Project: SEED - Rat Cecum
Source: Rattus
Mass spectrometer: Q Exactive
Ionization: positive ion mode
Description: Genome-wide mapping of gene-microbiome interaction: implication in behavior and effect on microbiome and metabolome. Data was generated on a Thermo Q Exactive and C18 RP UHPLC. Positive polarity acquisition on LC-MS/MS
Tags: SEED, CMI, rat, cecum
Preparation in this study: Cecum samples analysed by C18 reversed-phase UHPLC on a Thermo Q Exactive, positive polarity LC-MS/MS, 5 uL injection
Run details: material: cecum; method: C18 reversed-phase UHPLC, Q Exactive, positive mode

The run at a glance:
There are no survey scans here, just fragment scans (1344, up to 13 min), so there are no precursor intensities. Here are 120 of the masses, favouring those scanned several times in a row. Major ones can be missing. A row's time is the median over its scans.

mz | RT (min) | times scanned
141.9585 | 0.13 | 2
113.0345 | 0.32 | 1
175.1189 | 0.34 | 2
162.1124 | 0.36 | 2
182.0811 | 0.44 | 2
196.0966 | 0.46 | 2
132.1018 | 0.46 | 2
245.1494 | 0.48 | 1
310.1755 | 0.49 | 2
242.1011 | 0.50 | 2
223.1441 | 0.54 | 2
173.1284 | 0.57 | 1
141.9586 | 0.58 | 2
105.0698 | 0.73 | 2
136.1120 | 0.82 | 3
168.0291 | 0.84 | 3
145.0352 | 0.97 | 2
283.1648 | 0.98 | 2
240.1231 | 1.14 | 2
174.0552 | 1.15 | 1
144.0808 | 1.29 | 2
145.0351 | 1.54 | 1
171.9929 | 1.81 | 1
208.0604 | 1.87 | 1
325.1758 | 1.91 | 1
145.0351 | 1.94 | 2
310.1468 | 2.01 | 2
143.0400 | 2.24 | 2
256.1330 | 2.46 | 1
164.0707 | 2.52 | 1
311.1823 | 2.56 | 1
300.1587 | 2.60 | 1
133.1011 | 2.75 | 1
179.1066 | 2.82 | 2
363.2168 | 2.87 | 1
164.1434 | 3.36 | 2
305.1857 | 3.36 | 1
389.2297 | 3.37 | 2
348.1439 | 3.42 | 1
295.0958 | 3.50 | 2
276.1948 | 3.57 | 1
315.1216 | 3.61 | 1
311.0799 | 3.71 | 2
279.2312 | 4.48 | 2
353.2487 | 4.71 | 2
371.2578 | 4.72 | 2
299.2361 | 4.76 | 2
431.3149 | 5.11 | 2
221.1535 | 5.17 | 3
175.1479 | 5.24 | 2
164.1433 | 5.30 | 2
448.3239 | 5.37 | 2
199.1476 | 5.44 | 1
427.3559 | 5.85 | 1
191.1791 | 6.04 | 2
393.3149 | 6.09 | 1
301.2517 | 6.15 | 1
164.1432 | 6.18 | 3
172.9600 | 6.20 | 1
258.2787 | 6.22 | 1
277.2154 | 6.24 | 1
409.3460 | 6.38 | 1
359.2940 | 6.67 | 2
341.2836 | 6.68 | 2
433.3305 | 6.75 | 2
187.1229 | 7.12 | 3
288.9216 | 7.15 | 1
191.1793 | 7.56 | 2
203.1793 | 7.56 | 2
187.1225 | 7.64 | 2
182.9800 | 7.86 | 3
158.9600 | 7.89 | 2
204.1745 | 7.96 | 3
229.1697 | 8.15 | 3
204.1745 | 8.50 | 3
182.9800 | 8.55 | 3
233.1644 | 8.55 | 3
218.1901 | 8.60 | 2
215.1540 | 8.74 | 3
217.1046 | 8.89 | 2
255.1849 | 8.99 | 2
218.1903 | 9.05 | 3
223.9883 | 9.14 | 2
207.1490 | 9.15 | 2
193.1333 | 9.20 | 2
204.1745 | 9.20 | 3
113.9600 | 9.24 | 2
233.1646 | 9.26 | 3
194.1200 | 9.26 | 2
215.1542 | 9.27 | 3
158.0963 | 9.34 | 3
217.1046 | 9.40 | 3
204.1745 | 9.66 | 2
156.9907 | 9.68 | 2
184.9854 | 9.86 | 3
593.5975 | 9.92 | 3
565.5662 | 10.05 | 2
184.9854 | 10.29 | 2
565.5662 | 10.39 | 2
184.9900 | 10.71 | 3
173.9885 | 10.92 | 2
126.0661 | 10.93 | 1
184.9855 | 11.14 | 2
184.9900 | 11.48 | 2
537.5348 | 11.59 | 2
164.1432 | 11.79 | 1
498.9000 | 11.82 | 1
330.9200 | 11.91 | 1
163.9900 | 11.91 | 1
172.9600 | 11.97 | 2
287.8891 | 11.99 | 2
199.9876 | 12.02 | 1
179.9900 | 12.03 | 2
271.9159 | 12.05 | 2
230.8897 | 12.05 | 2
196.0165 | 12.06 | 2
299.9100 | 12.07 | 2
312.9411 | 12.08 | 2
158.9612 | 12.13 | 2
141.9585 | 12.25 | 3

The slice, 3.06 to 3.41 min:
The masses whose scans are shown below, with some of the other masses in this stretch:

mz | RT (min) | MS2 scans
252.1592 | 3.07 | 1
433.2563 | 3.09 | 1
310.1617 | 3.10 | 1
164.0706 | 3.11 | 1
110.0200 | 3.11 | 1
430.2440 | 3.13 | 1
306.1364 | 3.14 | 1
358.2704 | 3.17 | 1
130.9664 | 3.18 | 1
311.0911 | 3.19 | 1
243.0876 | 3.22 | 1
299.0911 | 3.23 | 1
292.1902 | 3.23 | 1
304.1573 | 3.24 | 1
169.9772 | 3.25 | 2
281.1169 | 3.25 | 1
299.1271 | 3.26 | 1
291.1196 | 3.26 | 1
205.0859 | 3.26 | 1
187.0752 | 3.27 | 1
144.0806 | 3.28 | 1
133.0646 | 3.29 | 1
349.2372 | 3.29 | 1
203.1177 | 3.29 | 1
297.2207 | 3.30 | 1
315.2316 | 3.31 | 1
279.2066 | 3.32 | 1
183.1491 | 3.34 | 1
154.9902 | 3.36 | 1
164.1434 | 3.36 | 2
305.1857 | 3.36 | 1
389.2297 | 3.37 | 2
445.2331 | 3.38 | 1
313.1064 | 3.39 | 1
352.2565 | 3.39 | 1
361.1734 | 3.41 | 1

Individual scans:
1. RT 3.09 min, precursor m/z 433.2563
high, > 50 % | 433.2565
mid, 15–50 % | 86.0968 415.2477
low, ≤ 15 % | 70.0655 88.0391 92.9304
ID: Fragments with one fitting formula: 88.0391 C3H6NO2+, 86.0968 C5H12N+, 70.0655 C4H8N+. Often a marker: 86.0968 (leucine or isoleucine immonium), 70.0655 (proline immonium); isomers are possible.

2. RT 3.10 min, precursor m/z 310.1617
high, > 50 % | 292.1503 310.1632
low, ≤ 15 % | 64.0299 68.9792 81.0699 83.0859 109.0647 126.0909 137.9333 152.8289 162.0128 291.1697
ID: Ion formula probably C14H25NNaO5+. A better scan would help confirm this.

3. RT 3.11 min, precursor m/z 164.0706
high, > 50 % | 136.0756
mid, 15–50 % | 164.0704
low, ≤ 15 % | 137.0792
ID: Composition C9H10NO2+; not identified further. A better scan would help confirm this.

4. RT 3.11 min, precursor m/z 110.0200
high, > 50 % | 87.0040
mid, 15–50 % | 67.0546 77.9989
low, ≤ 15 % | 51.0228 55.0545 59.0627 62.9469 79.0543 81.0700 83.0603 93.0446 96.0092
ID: Likely inorganic or metal-containing ion. A better scan would help confirm this.

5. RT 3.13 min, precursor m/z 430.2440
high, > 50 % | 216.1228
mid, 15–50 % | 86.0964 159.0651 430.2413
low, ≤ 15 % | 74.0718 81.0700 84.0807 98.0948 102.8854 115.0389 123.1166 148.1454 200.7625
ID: Ion formula probably C21H36NO8+.
Candidates for C21H35NO8 [M+H]+, with the chance of each:
- CC1(C)CC(OC(=O)CCCC(=O)O)CC(C)(C)N1CCOC(=O)CCCC(=O)O (in silico), p=14%
- not listed, p=86%

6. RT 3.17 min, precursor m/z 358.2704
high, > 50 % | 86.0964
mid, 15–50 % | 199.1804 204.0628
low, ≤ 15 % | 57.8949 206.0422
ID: Likely formula C18H35N3O4 ([M+H]+, ion C18H36N3O4+). A better scan would help confirm this.
Candidates for C18H35N3O4 [M+H]+, with the chance of each:
- Leu-leu-leu, CC(C)CC(N)C(=O)NC(CC(C)C)C(=O)NC(CC(C)C)C(=O)O, p=10%
- not listed, p=90%

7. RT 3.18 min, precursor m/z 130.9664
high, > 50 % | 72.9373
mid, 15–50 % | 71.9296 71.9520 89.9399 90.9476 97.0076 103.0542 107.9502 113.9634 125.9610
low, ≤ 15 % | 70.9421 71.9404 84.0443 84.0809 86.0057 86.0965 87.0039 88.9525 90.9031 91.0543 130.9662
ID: Likely inorganic or metal-containing ion.

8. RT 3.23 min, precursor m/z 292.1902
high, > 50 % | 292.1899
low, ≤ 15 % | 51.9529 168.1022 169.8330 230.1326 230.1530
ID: Likely formula C17H25NO3 ([M+H]+, ion C17H26NO3+).

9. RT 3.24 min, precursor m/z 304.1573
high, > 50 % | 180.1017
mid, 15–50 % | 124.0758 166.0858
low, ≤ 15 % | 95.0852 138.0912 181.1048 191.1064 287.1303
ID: Composition C14H26NO4S+; not identified further. A better scan would help confirm this.

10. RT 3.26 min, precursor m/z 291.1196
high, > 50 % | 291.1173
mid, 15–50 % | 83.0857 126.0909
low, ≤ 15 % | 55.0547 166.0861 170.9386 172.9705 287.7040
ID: Fragments with one fitting formula: 166.0861 C9H12NO2+, 126.0909 C7H12NO+, 83.0857 C6H11+, 55.0547 C4H7+.

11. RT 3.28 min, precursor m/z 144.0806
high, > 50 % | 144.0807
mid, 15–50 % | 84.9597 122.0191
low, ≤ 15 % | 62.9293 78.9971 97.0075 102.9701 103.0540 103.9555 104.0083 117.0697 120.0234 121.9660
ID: Composition C10H10N+; not identified further. May be an in-source fragment.

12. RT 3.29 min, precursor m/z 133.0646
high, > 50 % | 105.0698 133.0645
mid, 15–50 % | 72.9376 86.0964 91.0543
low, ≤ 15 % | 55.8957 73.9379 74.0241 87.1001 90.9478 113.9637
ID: Losses from the precursor: CO to 105.0698, C2H2O to 91.0543. Fragments with one fitting formula: 105.0698 C8H9+, 91.0543 C7H7+, 86.0964 C5H12N+. Often a marker: 91.0543 (benzyl or tropylium), 86.0964 (leucine or isoleucine immonium); isomers are possible.

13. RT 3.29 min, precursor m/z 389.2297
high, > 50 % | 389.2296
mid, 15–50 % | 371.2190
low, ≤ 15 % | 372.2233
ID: Tentatively Arbaprostil, CCCCCC(C)(O)C=CC1C(O)CC(=O)C1CC=CCCCC(=O)O or a related isomer (C21H34O5, [M+Na]+).
Candidates for C21H34O5 [M+Na]+, with the chance of each:
- Arbaprostil, CCCCCC(C)(O)C=CC1C(O)CC(=O)C1CC=CCCCC(=O)O, p=48%
- 15(R)-15-methyl Prostaglandin D2, CCCCCC(C)(O)C=CC1C(=O)CC(O)C1CC=CCCCC(=O)O, p=8%
- CCCCC(C)C(O)C=CC1C(O)CC(=O)C1CC=CCCCC(=O)O, p=8%
- not listed, p=36%

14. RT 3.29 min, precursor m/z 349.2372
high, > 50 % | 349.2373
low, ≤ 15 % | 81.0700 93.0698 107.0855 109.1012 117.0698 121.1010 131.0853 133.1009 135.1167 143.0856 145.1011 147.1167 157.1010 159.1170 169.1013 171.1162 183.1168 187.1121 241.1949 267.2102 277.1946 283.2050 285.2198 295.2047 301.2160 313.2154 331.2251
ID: [M+H]+ of C21H32O4; best candidate, uncertain: Alfadolone, CC12CC(=O)C3C(CCC4CC(O)CCC43C)C1CCC2C(=O)CO.
Candidates for C21H32O4 [M+H]+, with the chance of each:
- Alfadolone, CC12CC(=O)C3C(CCC4CC(O)CCC43C)C1CCC2C(=O)CO, p=61%
- CC(=O)C1(O)CCC2C3CCC4CC(O)CCC4(C)C3C(=O)CC21C, p=7%
- CC12CCCCC1CCC1C2C2CC3(C(O)O2)C(C(=O)CO)CCC13, p=5%
- CC12CCC(O)CC1CCC1C2C(=O)CC2(C)C1CCC(=O)C2(C)O, p=4%
- not listed, p=23%

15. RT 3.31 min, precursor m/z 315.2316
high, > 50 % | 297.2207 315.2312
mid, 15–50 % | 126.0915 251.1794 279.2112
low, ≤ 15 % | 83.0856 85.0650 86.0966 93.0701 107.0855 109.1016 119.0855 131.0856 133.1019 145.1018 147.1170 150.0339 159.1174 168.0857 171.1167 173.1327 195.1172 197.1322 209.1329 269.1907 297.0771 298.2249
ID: Losses from the precursor: H2O to 297.2207, 2 H2O to 279.2112, C2H6O to 269.1907. Fragments with one fitting formula: 147.1170 C11H15+, 131.0856 C10H11+, 119.0855 C9H11+, 107.0855 C8H11+, 85.0650 C5H9O+.

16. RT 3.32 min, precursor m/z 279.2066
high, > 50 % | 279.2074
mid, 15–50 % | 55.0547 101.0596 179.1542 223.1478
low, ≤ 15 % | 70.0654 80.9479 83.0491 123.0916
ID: Ion formula probably C16H27N2O2+.

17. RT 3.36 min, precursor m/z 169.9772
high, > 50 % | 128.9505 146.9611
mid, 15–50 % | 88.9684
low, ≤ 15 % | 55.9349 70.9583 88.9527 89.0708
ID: Likely inorganic or metal-containing ion.

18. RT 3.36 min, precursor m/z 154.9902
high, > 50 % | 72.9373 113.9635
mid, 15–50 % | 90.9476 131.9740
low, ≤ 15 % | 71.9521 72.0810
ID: Likely inorganic or metal-containing ion.

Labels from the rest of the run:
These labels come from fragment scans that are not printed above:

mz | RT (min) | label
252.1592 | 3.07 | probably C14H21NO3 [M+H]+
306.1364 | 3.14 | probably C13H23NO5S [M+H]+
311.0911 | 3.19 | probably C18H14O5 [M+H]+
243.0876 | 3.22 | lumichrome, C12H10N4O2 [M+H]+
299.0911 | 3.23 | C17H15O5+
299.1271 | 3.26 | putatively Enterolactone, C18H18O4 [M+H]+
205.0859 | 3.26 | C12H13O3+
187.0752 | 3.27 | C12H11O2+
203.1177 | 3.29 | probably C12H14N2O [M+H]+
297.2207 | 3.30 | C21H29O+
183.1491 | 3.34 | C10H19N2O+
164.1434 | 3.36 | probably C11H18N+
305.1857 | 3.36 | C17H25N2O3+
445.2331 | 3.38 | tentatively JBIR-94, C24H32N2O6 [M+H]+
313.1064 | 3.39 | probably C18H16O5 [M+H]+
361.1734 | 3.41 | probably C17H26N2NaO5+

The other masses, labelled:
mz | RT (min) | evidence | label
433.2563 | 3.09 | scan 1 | unassigned
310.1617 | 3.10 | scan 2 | tentatively C14H25NNaO5+
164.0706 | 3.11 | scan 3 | probably C9H10NO2+
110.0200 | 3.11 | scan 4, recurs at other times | probably an inorganic or metal-containing ion (perhaps background, or a peak's tail)
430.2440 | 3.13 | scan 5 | tentatively C21H36NO8+
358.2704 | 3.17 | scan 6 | probably C18H35N3O4 [M+H]+
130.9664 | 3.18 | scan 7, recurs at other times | probably an inorganic or metal-containing ion (perhaps background, or a peak's tail)
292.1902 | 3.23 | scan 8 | probably C17H25NO3 [M+H]+
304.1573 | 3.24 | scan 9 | probably C14H26NO4S+
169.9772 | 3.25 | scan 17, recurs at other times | probably an inorganic or metal-containing ion (perhaps background, or a peak's tail)
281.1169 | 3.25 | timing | probably [M+H-H2O]+ of the molecule that gives 299.1271 (putatively Enterolactone)
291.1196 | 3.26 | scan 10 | unassigned
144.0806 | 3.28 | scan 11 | probably C10H10N+
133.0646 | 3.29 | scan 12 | unassigned
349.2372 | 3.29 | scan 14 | tentatively Alfadolone, C21H32O4 [M+H]+
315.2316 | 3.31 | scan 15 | unassigned
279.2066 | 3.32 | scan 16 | tentatively C16H27N2O2+
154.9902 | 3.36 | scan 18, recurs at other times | probably an inorganic or metal-containing ion (perhaps background, or a peak's tail)
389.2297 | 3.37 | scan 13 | tentatively Arbaprostil or an isomer, C21H34O5 [M+Na]+
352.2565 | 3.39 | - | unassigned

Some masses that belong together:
- At 3.26 min, 2 masses probably come from one molecule, putatively Enterolactone (C18H18O4): 299.1271 [M+H]+ and 281.1169 [M+H-H2O]+.